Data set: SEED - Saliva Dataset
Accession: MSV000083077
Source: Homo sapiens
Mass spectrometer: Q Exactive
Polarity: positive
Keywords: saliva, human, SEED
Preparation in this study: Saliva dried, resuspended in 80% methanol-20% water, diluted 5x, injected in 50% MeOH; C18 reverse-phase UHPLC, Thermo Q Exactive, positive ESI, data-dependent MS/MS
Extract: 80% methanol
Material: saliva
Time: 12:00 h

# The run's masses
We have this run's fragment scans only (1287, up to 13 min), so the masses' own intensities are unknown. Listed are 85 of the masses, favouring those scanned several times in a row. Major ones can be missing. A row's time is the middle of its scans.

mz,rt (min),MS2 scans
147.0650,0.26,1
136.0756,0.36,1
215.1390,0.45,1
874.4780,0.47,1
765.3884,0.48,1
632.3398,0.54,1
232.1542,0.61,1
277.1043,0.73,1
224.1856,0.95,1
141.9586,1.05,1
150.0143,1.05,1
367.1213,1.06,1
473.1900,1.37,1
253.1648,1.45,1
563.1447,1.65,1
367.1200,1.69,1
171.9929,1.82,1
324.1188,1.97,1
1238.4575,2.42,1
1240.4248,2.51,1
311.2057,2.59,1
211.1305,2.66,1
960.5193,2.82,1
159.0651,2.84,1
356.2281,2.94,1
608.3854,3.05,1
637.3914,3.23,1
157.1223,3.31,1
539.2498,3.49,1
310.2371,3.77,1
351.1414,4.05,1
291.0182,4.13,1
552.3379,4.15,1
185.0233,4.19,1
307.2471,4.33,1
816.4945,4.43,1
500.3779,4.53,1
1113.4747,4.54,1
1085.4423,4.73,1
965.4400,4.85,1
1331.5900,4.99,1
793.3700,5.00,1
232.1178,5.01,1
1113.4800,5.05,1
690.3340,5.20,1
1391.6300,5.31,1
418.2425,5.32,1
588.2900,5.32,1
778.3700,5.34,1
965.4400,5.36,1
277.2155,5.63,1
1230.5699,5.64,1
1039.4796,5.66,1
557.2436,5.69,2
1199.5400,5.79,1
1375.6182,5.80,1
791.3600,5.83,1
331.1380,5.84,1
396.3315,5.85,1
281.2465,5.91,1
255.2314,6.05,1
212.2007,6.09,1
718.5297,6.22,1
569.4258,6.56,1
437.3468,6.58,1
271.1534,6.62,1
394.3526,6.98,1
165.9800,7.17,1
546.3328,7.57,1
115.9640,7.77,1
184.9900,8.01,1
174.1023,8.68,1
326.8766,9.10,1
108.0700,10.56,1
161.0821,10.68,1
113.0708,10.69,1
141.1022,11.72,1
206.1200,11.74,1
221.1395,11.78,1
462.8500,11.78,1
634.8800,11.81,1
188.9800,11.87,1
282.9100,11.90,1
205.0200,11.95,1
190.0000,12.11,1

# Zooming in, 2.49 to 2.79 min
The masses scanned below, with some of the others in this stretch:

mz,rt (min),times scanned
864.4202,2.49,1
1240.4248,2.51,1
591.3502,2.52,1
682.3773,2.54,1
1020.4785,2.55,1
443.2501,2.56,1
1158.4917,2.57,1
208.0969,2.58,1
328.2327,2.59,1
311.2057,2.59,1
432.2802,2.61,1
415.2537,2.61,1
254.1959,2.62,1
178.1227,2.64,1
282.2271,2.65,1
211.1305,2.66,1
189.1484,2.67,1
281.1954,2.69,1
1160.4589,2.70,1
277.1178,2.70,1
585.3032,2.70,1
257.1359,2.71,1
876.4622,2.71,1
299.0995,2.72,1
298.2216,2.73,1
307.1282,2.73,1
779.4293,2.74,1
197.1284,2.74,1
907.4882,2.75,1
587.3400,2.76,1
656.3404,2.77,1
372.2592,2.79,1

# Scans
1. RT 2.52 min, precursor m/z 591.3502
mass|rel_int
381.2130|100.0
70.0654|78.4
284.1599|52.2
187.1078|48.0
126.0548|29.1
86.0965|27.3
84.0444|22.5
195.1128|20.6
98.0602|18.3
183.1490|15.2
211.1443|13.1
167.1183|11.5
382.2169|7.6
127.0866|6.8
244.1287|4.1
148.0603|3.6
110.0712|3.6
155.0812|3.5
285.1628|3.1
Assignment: Fragments: 381.2130 C18H29N4O5+, 70.0654 C4H8N+. Best ion formula, uncertain: C29H47N6O7+.

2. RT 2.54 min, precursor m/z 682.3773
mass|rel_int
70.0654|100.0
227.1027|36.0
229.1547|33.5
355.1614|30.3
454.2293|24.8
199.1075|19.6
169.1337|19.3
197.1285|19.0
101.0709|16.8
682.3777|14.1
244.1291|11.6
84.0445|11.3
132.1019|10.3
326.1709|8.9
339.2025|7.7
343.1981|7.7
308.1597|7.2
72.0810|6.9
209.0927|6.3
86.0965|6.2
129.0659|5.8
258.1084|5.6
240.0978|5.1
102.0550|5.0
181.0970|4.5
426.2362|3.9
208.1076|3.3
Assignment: Assigned product ions: 454.2293 C20H32N5O7+, 229.1547 C11H21N2O3+, 199.1075 C9H15N2O3+, 197.1285 C10H17N2O2+, 169.1337 C9H17N2O+, 70.0654 C4H8N+. Likely formula C31H51N7O10 ([M+H]+, ion C31H52N7O10+). Likely class: Carboxylic acids and derivatives.

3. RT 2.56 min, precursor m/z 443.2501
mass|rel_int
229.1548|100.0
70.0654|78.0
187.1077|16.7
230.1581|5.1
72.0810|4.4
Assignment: Assigned product ions: 229.1548 C11H21N2O3+, 70.0654 C4H8N+. Likely formula C20H34N4O7 ([M+H]+, ion C20H35N4O7+).
Chance of each structure for C20H34N4O7 [M+H]+: CC(C)CC(NC(=O)C1CCCN1C(=O)C(NC(=O)C(N)CC(=O)O)C(C)C)C(=O)O (in silico) (0.07); CCC(C)C(NC(=O)C1CCCN1C(=O)C(NC(=O)C(N)CC(=O)O)C(C)C)C(=O)O (in silico) (0.04); none of these (0.89)

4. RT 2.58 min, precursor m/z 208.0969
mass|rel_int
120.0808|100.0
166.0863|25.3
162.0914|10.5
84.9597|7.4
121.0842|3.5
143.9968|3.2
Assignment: Fragments: 166.0863 C9H12NO2+, 162.0914 C10H12NO+, 120.0808 C8H10N+. Neutral formula C11H13NO3 ([M+H]+); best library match N-acetylphenylalanine, SMILES c1(CC(NC(C)=O)C(=O)O)ccccc1.

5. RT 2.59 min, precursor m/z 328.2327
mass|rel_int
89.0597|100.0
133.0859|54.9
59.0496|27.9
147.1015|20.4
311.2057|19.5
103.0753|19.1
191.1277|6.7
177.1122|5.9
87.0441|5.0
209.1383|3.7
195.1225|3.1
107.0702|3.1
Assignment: Fragment formulas: 147.1015 C7H15O3+, 133.0859 C6H13O3+, 89.0597 C4H9O2+, 59.0496 C3H7O+. Likely formula C14H30O7 ([M+NH4]+, ion C14H34NO7+).
Chance of each structure for C14H30O7 [M+NH4]+: OCCCOCCOCCOCCOCCOCCCO (0.10); OCCCOCCCOCCOCCOCCOCCO (in silico) (0.05); CC(O)COC(C)COCCOCCOCCOCCO (in silico) (0.04); none of these (0.81)

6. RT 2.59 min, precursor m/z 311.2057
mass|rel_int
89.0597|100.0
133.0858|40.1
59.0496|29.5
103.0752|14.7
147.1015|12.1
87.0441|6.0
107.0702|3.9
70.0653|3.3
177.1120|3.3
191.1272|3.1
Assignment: Appears at about the same time as scan 5, and together they fit one molecule, C14H30O7, as [M+NH4]+ there and [M+H]+ here. The ion is then C14H31O7+.
Chance of each structure for C14H30O7 [M+H]+: CC(O)COC(C)COCCOCCOCCOCCO (in silico) (0.08); CC(CO)OCC(C)OCCOCCOCCOCCO (in silico) (0.07); CC(O)COCCOCCOCCOCCOCC(C)O (in silico) (0.03); none of these (0.82)

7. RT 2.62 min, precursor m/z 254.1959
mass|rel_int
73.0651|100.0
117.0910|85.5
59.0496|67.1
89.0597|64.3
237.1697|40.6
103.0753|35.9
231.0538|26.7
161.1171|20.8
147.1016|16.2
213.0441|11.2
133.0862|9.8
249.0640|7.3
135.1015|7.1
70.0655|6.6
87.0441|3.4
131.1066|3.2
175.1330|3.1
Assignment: Fragment formulas: 117.0910 C6H13O2+, 89.0597 C4H9O2+, 73.0651 C4H9O+, 59.0496 C3H7O+. Likely formula C11H24O5 ([M+NH4]+, ion C11H28NO5+).

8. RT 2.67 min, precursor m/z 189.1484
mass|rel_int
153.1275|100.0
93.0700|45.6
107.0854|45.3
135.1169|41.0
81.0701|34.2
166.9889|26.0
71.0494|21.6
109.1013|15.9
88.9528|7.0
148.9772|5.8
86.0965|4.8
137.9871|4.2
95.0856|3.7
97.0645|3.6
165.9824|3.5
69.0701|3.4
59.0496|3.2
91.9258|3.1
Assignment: Fragments: 153.1275 C10H17O+, 93.0700 C7H9+. Likely formula C10H20O3 ([M+H]+, ion C10H21O3+).
Chance of each structure for C10H20O3 [M+H]+: p-Menthane-1,2,8-triol, CC(C)(O)C1CCC(C)(O)C(O)C1 (0.04); 2,6-Dimethyl-7-octene-2,3,6-triol, C=CC(C)(O)CCC(O)C(C)(C)O (0.04); p-menthane-2,8,9-triol, CC1CCC(C(C)(O)CO)CC1O (0.03); none of these (0.89)

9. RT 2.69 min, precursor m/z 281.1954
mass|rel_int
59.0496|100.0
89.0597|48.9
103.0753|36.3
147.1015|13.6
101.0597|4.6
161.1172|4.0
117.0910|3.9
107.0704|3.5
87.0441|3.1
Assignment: Fragments: 147.1015 C7H15O3+, 103.0753 C5H11O2+, 89.0597 C4H9O2+, 59.0496 C3H7O+. Level 3: related to the [M+H]+ ion of 2,5,8,11,14-Pentaoxahexadecan-16-ol, COCCOCCOCCOCCOCCO, with +C2H4 (+28.0313 Da). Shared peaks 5, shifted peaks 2. So [M+H]+ of C13H28O6. The formula is firmer than the structure.

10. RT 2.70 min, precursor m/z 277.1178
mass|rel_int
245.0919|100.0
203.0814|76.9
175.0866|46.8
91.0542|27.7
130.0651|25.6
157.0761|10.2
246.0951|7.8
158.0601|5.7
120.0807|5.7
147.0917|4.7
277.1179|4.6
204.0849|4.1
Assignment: Precursor loses CH4O to 245.0919. Peaks explained: 245.0919 C13H13N2O3+, 203.0814 C11H11N2O2+, 175.0866 C10H11N2O+. [M+H]+ of C14H16N2O4; a weak lead is methyl 2-[(2S,5S)-5-benzyl-3,6-dioxopiperazin-2-yl]acetate, COC(=O)CC1NC(=O)C(Cc2ccccc2)NC1=O or something close to it.

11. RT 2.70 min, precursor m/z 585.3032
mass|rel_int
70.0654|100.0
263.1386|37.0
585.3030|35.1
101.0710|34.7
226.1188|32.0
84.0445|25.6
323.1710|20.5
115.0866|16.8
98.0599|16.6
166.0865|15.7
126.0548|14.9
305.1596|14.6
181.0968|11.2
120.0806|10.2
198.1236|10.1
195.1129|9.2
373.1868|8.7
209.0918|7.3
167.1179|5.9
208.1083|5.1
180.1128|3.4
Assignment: Likely formula C29H40N6O7 ([M+H]+, ion C29H41N6O7+). Likely class: Polypeptides.
Chance of each structure for C29H40N6O7 [M+H]+: NC(=O)CCC(NC(=O)C1CCCN1C(=O)C1CCCN1)C(=O)N1CCCC1C(=O)NC(Cc1ccccc1)C(=O)O (in silico) (0.22); none of these (0.78)

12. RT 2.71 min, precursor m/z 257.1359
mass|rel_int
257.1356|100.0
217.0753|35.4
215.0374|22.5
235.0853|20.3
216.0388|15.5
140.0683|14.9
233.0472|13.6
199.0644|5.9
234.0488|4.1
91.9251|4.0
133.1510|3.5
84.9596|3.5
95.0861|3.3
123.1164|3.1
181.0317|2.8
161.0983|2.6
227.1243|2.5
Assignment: The ion is C11H22NaO5+. Another ion of the same compound would help confirm this. Some main peaks are unassigned, so the spectrum may be mixed.

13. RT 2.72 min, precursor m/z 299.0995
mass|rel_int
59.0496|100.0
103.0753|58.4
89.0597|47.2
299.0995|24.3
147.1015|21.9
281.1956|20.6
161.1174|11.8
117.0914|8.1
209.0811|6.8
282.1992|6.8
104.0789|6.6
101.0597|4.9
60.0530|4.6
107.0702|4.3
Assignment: Comes out with scan 10, and the two masses fit one molecule, C14H16N2O4, as [M+H]+ there and [M+Na]+ here. [M+Na]+ of C14H16N2O4; a weak lead is methyl 2-[(2S,5S)-5-benzyl-3,6-dioxopiperazin-2-yl]acetate, COC(=O)CC1NC(=O)C(Cc2ccccc2)NC1=O or something close to it. Likely class: Carboxylic acids and derivatives. Another ion of the same compound would help confirm this.

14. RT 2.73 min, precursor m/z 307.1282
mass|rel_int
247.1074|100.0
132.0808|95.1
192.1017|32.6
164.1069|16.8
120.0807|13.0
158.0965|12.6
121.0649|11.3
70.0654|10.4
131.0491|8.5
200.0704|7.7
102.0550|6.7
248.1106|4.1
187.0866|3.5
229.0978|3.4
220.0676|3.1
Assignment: Peaks explained: 247.1074 C13H15N2O3+, 132.0808 C9H10N+. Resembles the [M+H]+ spectrum of 3-amino-4-((1-methoxy-1-oxo-3-phenylpropan-2-yl)amino)-2-oxobutanoic acid (COC(=O)C(Cc1ccccc1)NCC(N)C(=O)C(=O)O, m/z 295.1288); the precursor differs by +C. (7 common, 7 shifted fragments) Likely C15H18N2O5, observed as [M+H]+. Treat the relationship as a lead only.

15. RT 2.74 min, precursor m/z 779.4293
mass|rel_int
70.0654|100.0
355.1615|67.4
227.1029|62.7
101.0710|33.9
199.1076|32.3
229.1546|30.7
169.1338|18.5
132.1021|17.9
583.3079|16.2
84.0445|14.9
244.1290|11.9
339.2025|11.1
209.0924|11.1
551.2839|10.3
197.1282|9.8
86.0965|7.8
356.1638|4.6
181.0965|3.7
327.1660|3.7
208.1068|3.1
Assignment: Assigned product ions: 199.1076 C9H15N2O3+, 101.0710 C4H9N2O+, 70.0654 C4H8N+. Likely formula C36H58N8O11 ([M+H]+, ion C36H59N8O11+).

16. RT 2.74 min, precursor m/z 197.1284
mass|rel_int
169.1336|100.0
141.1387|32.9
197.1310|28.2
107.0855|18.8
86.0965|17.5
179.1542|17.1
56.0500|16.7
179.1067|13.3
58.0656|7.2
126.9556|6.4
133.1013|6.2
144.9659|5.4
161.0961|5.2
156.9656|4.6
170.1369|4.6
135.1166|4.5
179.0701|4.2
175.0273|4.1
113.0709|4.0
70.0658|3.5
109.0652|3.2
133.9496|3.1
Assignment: Precursor loses CO to 169.1336. Fragment formulas: 169.1336 C9H17N2O+, 141.1387 C8H17N2+, 107.0855 C8H11+. Best ion formula, uncertain: C10H17N2O2+.

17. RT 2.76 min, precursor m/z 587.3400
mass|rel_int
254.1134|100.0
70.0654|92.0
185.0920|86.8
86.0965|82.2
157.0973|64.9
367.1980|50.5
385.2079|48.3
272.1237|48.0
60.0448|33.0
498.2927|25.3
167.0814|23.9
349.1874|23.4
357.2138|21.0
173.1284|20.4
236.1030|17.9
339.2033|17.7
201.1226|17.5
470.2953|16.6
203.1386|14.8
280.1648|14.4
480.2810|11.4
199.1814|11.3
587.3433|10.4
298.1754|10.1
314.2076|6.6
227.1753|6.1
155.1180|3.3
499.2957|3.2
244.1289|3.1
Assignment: Fragments: 385.2079 C17H29N4O6+, 254.1134 C11H16N3O4+, 185.0920 C8H13N2O3+, 157.0973 C7H13N2O2+, 86.0965 C5H12N+, 70.0654 C4H8N+. Likely formula C26H46N6O9 ([M+H]+, ion C26H47N6O9+).

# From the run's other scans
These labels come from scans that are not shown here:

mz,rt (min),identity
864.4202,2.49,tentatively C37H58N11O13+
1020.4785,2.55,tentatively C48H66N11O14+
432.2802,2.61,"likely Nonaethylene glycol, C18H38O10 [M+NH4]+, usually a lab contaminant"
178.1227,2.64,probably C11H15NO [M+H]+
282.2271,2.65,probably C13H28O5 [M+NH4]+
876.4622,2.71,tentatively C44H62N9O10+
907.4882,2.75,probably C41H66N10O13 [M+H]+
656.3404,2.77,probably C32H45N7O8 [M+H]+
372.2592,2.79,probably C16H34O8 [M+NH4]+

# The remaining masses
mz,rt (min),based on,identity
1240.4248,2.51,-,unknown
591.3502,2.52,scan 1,tentatively C29H47N6O7+
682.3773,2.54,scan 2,probably C31H51N7O10 [M+H]+
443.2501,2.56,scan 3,probably C20H34N4O7 [M+H]+
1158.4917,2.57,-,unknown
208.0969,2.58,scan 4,"putatively N-acetylphenylalanine, C11H13NO3 [M+H]+"
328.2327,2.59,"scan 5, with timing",probably [M+NH4]+ of the molecule that gives 311.2057 (C14H30O7)
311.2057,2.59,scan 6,probably C14H30O7 [M+H]+
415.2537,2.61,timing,"probably [M+H]+ of the molecule that gives 432.2802 (likely Nonaethylene glycol), usually a lab contaminant"
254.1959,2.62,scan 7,"probably C11H24O5 [M+NH4]+, in a PEG-type series, so probably a contaminant"
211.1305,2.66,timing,probably [M+Na]+ of the molecule that gives 189.1484 (C10H20O3)
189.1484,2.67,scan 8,probably C10H20O3 [M+H]+
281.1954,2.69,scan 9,probably C13H28O6 [M+H]+
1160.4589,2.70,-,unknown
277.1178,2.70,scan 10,"tentatively methyl 2-[(2S,5S)-5-benzyl-3,6-dioxopiperazin-2-yl]acetate or an isomer, C14H16N2O4 [M+H]+"
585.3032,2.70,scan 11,probably C29H40N6O7 [M+H]+
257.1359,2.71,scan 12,probably C11H22NaO5+ (the spectrum may be mixed)
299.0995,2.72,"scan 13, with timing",probably [M+Na]+ of the molecule that gives 277.1178 (C14H16N2O4)
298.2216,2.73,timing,probably [M+NH4]+ of the molecule that gives 281.1954 (C13H28O6)
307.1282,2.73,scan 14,probably C15H18N2O5 [M+H]+
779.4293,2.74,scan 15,probably C36H58N8O11 [M+H]+
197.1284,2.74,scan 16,tentatively C10H17N2O2+
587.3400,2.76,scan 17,probably C26H46N6O9 [M+H]+

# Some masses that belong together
- At 2.59 min, 2 masses probably come from one molecule, C14H30O7: 311.2057 [M+H]+ and 328.2327 [M+NH4]+.
- At 2.61 min, 2 masses probably come from one molecule, likely Nonaethylene glycol (C18H38O10), usually a lab contaminant: 432.2802 [M+NH4]+ and 415.2537 [M+H]+.
- At 2.67 min, 2 masses probably come from one molecule, C10H20O3: 189.1484 [M+H]+ and 211.1305 [M+Na]+.
- At 2.69 min, 2 masses probably come from one molecule, C13H28O6: 281.1954 [M+H]+ and 298.2216 [M+NH4]+.
- At 2.70 min, 2 masses probably come from one molecule, tentatively methyl 2-[(2S,5S)-5-benzyl-3,6-dioxopiperazin-2-yl]acetate or an isomer (C14H16N2O4): 277.1178 [M+H]+ and 299.0995 [M+Na]+.